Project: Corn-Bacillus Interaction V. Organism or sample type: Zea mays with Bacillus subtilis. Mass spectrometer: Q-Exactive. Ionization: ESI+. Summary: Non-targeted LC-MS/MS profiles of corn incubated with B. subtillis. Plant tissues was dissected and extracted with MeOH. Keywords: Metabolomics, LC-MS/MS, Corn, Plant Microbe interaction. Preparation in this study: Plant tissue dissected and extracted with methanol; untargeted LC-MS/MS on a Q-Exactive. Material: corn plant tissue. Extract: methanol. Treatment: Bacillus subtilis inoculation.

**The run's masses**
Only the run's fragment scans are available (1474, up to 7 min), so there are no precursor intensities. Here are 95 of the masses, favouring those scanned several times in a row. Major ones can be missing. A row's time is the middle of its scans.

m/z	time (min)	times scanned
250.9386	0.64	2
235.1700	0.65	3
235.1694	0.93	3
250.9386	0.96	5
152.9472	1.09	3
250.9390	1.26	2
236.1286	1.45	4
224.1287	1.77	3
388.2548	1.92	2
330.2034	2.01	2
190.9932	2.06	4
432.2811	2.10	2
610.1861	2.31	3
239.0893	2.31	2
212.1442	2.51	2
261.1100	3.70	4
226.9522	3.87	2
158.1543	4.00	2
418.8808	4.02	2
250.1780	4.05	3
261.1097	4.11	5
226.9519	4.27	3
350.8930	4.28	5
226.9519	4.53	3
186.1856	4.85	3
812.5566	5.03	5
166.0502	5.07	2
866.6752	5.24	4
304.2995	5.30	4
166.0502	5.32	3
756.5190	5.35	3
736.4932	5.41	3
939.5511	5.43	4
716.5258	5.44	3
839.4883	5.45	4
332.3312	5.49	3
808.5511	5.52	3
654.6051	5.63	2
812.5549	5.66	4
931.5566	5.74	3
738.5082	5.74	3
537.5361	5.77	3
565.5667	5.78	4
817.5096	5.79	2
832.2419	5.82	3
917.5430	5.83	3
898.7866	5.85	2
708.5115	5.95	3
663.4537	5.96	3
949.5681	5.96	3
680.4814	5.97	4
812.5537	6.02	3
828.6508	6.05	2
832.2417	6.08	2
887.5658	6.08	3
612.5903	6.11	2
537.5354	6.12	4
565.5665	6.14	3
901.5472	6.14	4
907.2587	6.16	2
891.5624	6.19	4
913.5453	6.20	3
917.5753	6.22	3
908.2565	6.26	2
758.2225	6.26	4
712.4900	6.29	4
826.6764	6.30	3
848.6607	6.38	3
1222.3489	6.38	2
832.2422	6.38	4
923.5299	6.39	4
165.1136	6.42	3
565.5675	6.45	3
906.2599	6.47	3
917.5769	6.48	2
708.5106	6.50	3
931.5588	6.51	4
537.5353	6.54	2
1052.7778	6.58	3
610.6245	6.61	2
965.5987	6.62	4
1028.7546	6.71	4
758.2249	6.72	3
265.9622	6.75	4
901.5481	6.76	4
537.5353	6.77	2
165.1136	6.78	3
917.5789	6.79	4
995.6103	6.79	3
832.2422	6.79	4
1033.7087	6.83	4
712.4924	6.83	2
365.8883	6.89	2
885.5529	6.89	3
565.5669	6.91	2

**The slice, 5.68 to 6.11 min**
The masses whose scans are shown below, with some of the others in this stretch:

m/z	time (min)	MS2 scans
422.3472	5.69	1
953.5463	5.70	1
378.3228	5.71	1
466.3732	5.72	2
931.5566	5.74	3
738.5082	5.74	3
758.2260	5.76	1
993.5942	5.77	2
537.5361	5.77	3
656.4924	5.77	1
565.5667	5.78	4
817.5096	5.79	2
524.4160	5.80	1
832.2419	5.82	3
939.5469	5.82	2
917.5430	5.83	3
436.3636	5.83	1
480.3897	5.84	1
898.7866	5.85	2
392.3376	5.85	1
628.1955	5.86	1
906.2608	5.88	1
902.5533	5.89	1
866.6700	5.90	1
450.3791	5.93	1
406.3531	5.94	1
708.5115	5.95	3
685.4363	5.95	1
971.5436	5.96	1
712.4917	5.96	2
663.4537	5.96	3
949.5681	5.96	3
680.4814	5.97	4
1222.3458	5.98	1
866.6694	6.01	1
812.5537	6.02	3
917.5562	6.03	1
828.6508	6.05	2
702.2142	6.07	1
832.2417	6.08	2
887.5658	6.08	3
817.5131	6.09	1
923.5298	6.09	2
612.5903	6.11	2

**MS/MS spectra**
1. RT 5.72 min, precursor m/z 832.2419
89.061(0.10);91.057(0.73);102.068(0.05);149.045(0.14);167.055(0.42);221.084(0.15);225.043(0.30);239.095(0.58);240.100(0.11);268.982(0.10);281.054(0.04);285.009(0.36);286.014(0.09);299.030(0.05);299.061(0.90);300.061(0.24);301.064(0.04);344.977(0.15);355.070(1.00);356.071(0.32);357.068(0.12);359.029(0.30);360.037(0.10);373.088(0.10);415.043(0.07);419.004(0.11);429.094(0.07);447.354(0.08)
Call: Likely siloxane background ion. Estimated probability 0.95.

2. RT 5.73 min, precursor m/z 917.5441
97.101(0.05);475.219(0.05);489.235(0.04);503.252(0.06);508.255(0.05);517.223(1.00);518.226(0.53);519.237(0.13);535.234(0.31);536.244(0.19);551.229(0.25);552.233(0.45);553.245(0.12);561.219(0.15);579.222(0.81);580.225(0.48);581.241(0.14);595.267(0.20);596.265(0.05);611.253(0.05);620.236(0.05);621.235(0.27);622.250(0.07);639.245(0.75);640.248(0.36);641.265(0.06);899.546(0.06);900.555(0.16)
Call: Ion C55H73N4O8+, likely [M+H]+ of C55H72N4O8; structure open. Estimated probability 0.75. Class: Tetrapyrroles and derivatives.
Peak formulas, by exact mass:
- 97.101 = C7H13+
- 518.226 = C29H32N3O6+
- 536.244 = C34H34NO5+
- 551.229 = C32H31N4O5+
- 552.233 = C29H34N3O8+
- 553.245 = C32H33N4O5+
- 579.222 = C33H31N4O6+
- 581.241 = C33H33N4O6+
- 595.267 = C37H39O7+
- 596.265 = C36H38NO7+
- 611.253 = C34H35N4O7+
- 621.235 = C35H33N4O7+
- 639.245 = C35H35N4O8+
- 641.265 = C35H37N4O8+

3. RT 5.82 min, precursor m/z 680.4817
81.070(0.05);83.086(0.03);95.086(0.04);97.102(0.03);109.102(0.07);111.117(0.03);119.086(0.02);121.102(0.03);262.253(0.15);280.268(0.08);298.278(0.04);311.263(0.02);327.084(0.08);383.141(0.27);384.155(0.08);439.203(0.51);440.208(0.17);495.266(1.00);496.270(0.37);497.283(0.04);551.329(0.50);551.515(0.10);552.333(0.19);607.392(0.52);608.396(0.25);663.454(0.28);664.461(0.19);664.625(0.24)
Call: [M+NH4]+ of C42H63O4P, probably Tris(2,4-di-tert-butylphenyl)phosphate, CC(C)(C)c1ccc(OP(=O)(Oc2ccc(C(C)(C)C)cc2C(C)(C)C)Oc2ccc(C(C)(C)C)cc2C(C)(C)C)c(C(C)(C)C)c1. Estimated probability 0.83. Class: Organic phosphoric acids and derivatives.
Candidates for C42H63O4P [M+NH4]+, with the chance of each:
- Tris(2,4-di-tert-butylphenyl)phosphate, CC(C)(C)c1ccc(OP(=O)(Oc2ccc(C(C)(C)C)cc2C(C)(C)C)Oc2ccc(C(C)(C)C)cc2C(C)(C)C)c(C(C)(C)C)c1 0.83
- other 0.17
Peak formulas, by exact mass:
- 81.070 = C6H9+
- 262.253 = C18H32N+
- 383.141 = C22H24O4P+
- 439.203 = C26H32O4P+
- 495.266 = C30H40O4P+
- 551.329 = C34H48O4P+
- 607.392 = C38H56O4P+ (C4H11N lost)
- 663.454 = C42H64O4P+ (NH3 lost)
- 664.461 = C42H65O4P+•

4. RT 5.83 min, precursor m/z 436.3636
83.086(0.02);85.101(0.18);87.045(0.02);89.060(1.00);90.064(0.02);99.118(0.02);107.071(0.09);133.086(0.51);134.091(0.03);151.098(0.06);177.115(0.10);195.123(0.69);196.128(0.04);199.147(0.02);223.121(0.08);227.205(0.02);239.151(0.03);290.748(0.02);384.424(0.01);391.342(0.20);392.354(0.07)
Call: Ion C23H50NO6+, likely [M+NH4]+ of C23H46O6; structure open. Estimated probability 0.81. Class: Carboxylic acids and derivatives.
Candidates for C23H46O6 [M+NH4]+, with the chance of each:
- CCCCCCCCCCCCCCOCCOCCOCCOCCOC=O (in silico) 0.14
- other 0.86
Peak formulas, by exact mass:
- 85.101 = C6H13+
- 195.123 = C8H19O5+
- 391.342 = C22H47O5+ (CH3NO lost)

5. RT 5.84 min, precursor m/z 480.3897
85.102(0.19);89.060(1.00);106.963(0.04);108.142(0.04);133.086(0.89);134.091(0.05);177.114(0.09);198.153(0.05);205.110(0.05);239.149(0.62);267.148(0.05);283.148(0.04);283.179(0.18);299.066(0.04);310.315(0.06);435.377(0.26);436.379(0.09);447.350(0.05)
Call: Best ion formula, uncertain: C25H54NO7+. Estimated probability 0.66.
Peak formulas, by exact mass:
- 85.102 = C6H13+
- 239.149 = C10H23O6+

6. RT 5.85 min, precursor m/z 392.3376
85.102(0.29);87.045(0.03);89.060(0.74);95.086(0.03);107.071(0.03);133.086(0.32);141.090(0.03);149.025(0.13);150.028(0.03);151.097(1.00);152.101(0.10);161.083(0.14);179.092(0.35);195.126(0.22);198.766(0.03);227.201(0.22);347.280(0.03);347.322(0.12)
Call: Best ion formula, uncertain: C21H46NO5+. Estimated probability 0.67.
Candidates for C21H42O5 [M+NH4]+, with the chance of each:
- CCCCCCCCCCCCCCOCCOCCOCCOC=O (in silico) 0.16
- other 0.84
Peak formulas, by exact mass:
- 85.102 = C6H13+
- 151.097 = C6H15O4+
- 179.092 = C7H15O5+

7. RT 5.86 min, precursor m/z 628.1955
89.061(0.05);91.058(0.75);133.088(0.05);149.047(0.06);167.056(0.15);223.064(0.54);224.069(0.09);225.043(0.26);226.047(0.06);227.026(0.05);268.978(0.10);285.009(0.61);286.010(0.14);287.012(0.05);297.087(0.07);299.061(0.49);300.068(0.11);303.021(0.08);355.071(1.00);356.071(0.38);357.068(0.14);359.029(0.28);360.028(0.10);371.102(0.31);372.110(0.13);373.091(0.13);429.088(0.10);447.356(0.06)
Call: Likely siloxane background ion. Estimated probability 0.95.

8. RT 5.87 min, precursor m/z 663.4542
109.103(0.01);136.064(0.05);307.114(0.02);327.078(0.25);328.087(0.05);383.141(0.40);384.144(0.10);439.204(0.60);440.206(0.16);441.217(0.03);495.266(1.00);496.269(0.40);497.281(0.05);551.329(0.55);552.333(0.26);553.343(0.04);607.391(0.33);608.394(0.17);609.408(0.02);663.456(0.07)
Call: Appears at about the same time as scan 3, and the two masses fit one molecule, C42H63O4P, as [M+NH4]+ there and [M+H]+ here. Neutral formula C42H63O4P ([M+H]+); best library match Tris(2,4-di-tert-butylphenyl)phosphate, SMILES CC(C)(C)c1ccc(OP(=O)(Oc2ccc(C(C)(C)C)cc2C(C)(C)C)Oc2ccc(C(C)(C)C)cc2C(C)(C)C)c(C(C)(C)C)c1. (Organic acids and derivatives > Organic phosphoric acids and derivatives).
Peak formulas, by exact mass:
- 327.078 = C18H16O4P+
- 383.141 = C22H24O4P+
- 439.204 = C26H32O4P+
- 495.266 = C30H40O4P+
- 551.329 = C34H48O4P+
- 607.391 = C38H56O4P+ (C4H8 lost)
- 663.456 = C42H64O4P+ precursor

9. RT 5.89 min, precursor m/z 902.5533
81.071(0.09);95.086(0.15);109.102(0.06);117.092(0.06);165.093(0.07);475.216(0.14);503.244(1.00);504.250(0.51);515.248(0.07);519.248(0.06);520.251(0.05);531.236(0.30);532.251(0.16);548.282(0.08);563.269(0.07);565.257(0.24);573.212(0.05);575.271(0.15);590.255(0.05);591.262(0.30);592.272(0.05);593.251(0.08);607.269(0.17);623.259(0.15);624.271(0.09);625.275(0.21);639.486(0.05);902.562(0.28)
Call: Best ion formula, uncertain: C55H73N4O7+. What was isolated is the M+1 isotope of that ion. Estimated probability 0.63.

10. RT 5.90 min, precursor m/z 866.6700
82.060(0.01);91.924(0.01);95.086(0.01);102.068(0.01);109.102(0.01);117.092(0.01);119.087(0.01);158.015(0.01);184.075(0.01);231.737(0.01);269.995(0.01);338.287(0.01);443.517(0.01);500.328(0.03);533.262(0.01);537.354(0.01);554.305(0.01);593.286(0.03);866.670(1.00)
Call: Composition C48H93NNaO10+; not identified further. Another ion of the same compound would help confirm this.

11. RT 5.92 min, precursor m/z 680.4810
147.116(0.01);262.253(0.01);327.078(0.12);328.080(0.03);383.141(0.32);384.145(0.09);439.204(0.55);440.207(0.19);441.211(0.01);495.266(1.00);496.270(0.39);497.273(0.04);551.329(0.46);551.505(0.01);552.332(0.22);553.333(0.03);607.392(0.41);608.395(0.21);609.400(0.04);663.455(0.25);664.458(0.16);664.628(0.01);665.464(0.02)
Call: [M+NH4]+ of C42H63O4P, probably Tris(2,4-di-tert-butylphenyl)phosphate, CC(C)(C)c1ccc(OP(=O)(Oc2ccc(C(C)(C)C)cc2C(C)(C)C)Oc2ccc(C(C)(C)C)cc2C(C)(C)C)c(C(C)(C)C)c1. Estimated probability 0.86. Class: Organic phosphoric acids and derivatives.
Candidates for C42H63O4P [M+NH4]+, with the chance of each:
- Tris(2,4-di-tert-butylphenyl)phosphate, CC(C)(C)c1ccc(OP(=O)(Oc2ccc(C(C)(C)C)cc2C(C)(C)C)Oc2ccc(C(C)(C)C)cc2C(C)(C)C)c(C(C)(C)C)c1 0.86
- other 0.14
Peak formulas, by exact mass:
- 327.078 = C18H16O4P+
- 383.141 = C22H24O4P+
- 439.204 = C26H32O4P+
- 495.266 = C30H40O4P+
- 551.329 = C34H48O4P+
- 607.392 = C38H56O4P+ (C4H11N lost)
- 663.455 = C42H64O4P+ (NH3 lost)

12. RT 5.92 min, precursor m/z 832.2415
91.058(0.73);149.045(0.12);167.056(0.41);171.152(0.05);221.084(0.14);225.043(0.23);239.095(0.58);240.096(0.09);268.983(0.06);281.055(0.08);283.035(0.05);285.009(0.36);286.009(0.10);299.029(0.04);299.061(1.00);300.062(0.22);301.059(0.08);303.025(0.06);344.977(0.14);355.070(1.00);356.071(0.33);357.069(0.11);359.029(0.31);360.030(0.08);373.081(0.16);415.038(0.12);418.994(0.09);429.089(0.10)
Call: Likely siloxane background ion. Estimated probability 0.95.

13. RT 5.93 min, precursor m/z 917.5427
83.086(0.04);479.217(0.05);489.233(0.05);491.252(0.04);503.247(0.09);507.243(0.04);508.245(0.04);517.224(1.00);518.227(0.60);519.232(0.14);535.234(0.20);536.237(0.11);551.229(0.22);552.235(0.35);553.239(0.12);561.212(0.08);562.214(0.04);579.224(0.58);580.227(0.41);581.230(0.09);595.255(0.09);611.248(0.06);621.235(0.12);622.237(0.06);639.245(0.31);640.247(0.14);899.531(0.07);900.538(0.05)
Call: Ion C55H73N4O8+, likely [M+H]+ of C55H72N4O8; structure open. Estimated probability 0.77. Class: Tetrapyrroles and derivatives.
Peak formulas, by exact mass:
- 83.086 = C6H11+
- 508.245 = C28H34N3O6+
- 518.227 = C29H32N3O6+
- 536.237 = C29H34N3O7+
- 551.229 = C32H31N4O5+
- 552.235 = C29H34N3O8+
- 561.212 = C33H29N4O5+
- 579.224 = C33H31N4O6+
- 595.255 = C34H35N4O6+
- 611.248 = C34H35N4O7+
- 621.235 = C35H33N4O7+
- 639.245 = C35H35N4O8+
- 899.531 = C55H71N4O7+ (H2O lost)

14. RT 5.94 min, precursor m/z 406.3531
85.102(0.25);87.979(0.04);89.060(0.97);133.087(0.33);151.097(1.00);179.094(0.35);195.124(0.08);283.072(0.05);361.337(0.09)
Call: Ion C22H48NO5+, likely [M+NH4]+ of C22H44O5; structure open. Estimated probability 0.77.
Candidates for C22H44O5 [M+NH4]+, with the chance of each:
- CCCCCCCCCCCCCCCOCCOCCOCCOC=O (in silico) 0.14
- other 0.86
Peak formulas, by exact mass:
- 85.102 = C6H13+
- 151.097 = C6H15O4+

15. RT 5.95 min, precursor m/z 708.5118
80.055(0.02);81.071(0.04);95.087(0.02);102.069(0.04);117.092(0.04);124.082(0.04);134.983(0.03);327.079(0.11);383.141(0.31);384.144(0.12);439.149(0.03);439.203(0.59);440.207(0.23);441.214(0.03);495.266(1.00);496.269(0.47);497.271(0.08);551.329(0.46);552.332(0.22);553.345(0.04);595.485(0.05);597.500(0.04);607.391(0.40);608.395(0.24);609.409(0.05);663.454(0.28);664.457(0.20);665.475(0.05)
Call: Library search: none. Formula candidates: C37H76NO7P2+ 0.11. Neutral losses: C2H7N to 663.454.

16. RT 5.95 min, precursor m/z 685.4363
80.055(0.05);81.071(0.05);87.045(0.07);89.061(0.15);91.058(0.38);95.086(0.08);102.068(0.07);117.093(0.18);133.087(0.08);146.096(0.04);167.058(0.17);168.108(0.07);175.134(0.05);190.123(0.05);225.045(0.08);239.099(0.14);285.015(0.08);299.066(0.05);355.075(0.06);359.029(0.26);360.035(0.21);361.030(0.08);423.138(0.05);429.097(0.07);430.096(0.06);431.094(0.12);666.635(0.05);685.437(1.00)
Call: Appears at about the same time as scan 3, and the two masses fit one molecule, C42H63O4P, as [M+NH4]+ there and [M+Na]+ here. The ion is then C42H63NaO4P+.

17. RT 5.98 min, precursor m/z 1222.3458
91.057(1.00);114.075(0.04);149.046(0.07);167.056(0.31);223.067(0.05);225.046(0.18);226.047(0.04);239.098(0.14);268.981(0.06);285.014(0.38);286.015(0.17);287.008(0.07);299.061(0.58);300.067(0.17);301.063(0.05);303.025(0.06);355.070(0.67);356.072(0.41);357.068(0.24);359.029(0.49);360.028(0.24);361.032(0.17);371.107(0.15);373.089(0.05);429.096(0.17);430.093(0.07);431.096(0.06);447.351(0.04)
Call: Likely siloxane background ion. Estimated probability 0.95.

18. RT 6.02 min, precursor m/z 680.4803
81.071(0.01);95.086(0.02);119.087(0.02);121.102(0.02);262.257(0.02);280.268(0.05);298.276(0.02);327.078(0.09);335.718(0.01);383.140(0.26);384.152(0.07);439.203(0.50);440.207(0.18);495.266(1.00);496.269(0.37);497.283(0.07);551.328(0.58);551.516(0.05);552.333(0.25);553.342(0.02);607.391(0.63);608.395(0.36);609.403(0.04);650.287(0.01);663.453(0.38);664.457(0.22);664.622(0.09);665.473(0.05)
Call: [M+NH4]+ of C42H63O4P, probably Tris(2,4-di-tert-butylphenyl)phosphate, CC(C)(C)c1ccc(OP(=O)(Oc2ccc(C(C)(C)C)cc2C(C)(C)C)Oc2ccc(C(C)(C)C)cc2C(C)(C)C)c(C(C)(C)C)c1. Estimated probability 0.85.
Candidates for C42H63O4P [M+NH4]+, with the chance of each:
- Tris(2,4-di-tert-butylphenyl)phosphate, CC(C)(C)c1ccc(OP(=O)(Oc2ccc(C(C)(C)C)cc2C(C)(C)C)Oc2ccc(C(C)(C)C)cc2C(C)(C)C)c(C(C)(C)C)c1 0.85
- other 0.15
Peak formulas, by exact mass:
- 327.078 = C18H16O4P+
- 383.140 = C22H24O4P+
- 439.203 = C26H32O4P+
- 495.266 = C30H40O4P+
- 497.283 = C30H42O4P+
- 551.328 = C34H48O4P+
- 551.516 = C39H67O+
- 607.391 = C38H56O4P+ (C4H11N lost)
- 663.453 = C42H64O4P+ (NH3 lost)

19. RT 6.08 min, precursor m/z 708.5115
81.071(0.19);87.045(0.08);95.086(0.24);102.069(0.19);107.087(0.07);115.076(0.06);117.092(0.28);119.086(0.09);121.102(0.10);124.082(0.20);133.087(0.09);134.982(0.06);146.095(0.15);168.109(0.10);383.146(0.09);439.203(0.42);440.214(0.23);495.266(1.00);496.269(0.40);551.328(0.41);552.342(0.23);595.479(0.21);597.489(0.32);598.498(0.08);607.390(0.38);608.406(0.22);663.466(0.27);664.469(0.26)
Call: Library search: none. No formula scored well.

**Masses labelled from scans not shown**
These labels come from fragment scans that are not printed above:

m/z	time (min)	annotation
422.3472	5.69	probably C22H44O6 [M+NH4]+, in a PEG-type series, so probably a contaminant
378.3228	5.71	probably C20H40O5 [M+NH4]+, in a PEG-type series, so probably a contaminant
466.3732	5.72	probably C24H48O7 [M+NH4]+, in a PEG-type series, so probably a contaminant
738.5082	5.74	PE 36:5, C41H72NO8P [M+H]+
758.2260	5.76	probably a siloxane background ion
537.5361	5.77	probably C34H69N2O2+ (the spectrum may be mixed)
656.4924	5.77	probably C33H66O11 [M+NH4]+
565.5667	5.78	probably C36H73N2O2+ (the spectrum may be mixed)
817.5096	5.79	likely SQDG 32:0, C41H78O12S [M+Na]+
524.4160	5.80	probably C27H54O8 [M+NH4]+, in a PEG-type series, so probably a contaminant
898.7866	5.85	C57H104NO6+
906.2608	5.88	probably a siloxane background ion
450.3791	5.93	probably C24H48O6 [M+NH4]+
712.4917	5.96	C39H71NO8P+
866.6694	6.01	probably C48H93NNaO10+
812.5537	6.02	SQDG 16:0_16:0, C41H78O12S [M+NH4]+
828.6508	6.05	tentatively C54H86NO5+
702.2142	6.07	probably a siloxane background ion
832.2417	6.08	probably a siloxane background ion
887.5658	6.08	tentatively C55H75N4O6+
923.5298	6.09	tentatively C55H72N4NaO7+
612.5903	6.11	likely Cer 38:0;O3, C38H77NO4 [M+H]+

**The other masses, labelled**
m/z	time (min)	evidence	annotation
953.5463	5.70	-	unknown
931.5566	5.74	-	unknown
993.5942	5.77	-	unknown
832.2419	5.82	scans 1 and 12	probably a siloxane background ion
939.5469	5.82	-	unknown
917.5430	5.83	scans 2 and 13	probably C55H72N4O8 [M+H]+
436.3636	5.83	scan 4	probably C23H46O6 [M+NH4]+, in a PEG-type series, so probably a contaminant
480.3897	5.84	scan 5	tentatively C25H54NO7+, in a PEG-type series, so probably a contaminant
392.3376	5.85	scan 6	tentatively C21H46NO5+, in a PEG-type series, so probably a contaminant
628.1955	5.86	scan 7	probably a siloxane background ion
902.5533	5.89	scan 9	perhaps an isotope peak of C55H73N4O7+
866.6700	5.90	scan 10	probably C48H93NNaO10+
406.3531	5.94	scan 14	probably C22H44O5 [M+NH4]+
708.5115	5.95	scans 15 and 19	unknown
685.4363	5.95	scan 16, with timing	probably [M+Na]+ of the molecule that gives 663.4537 (putatively Tris(2,4-di-tert-butylphenyl)phosphate), usually a lab contaminant
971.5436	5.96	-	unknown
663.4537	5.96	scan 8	putatively Tris(2,4-di-tert-butylphenyl)phosphate, C42H63O4P [M+H]+, usually a lab contaminant
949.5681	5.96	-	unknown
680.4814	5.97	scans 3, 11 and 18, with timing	probably [M+NH4]+ of the molecule that gives 663.4537 (putatively Tris(2,4-di-tert-butylphenyl)phosphate), usually a lab contaminant
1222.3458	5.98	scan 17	probably a siloxane background ion
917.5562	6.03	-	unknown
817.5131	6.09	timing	probably [M+Na]+ of the molecule that gives 812.5537 (SQDG 16:0_16:0)

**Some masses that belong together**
- At 5.96 min, 3 masses probably come from one molecule, putatively Tris(2,4-di-tert-butylphenyl)phosphate (C42H63O4P), usually a lab contaminant: 663.4537 [M+H]+, 685.4363 [M+Na]+ and 680.4814 [M+NH4]+.
- At 6.02 min, 2 masses probably come from one molecule, SQDG 16:0_16:0 (C41H78O12S): 812.5537 [M+NH4]+ and 817.5131 [M+Na]+.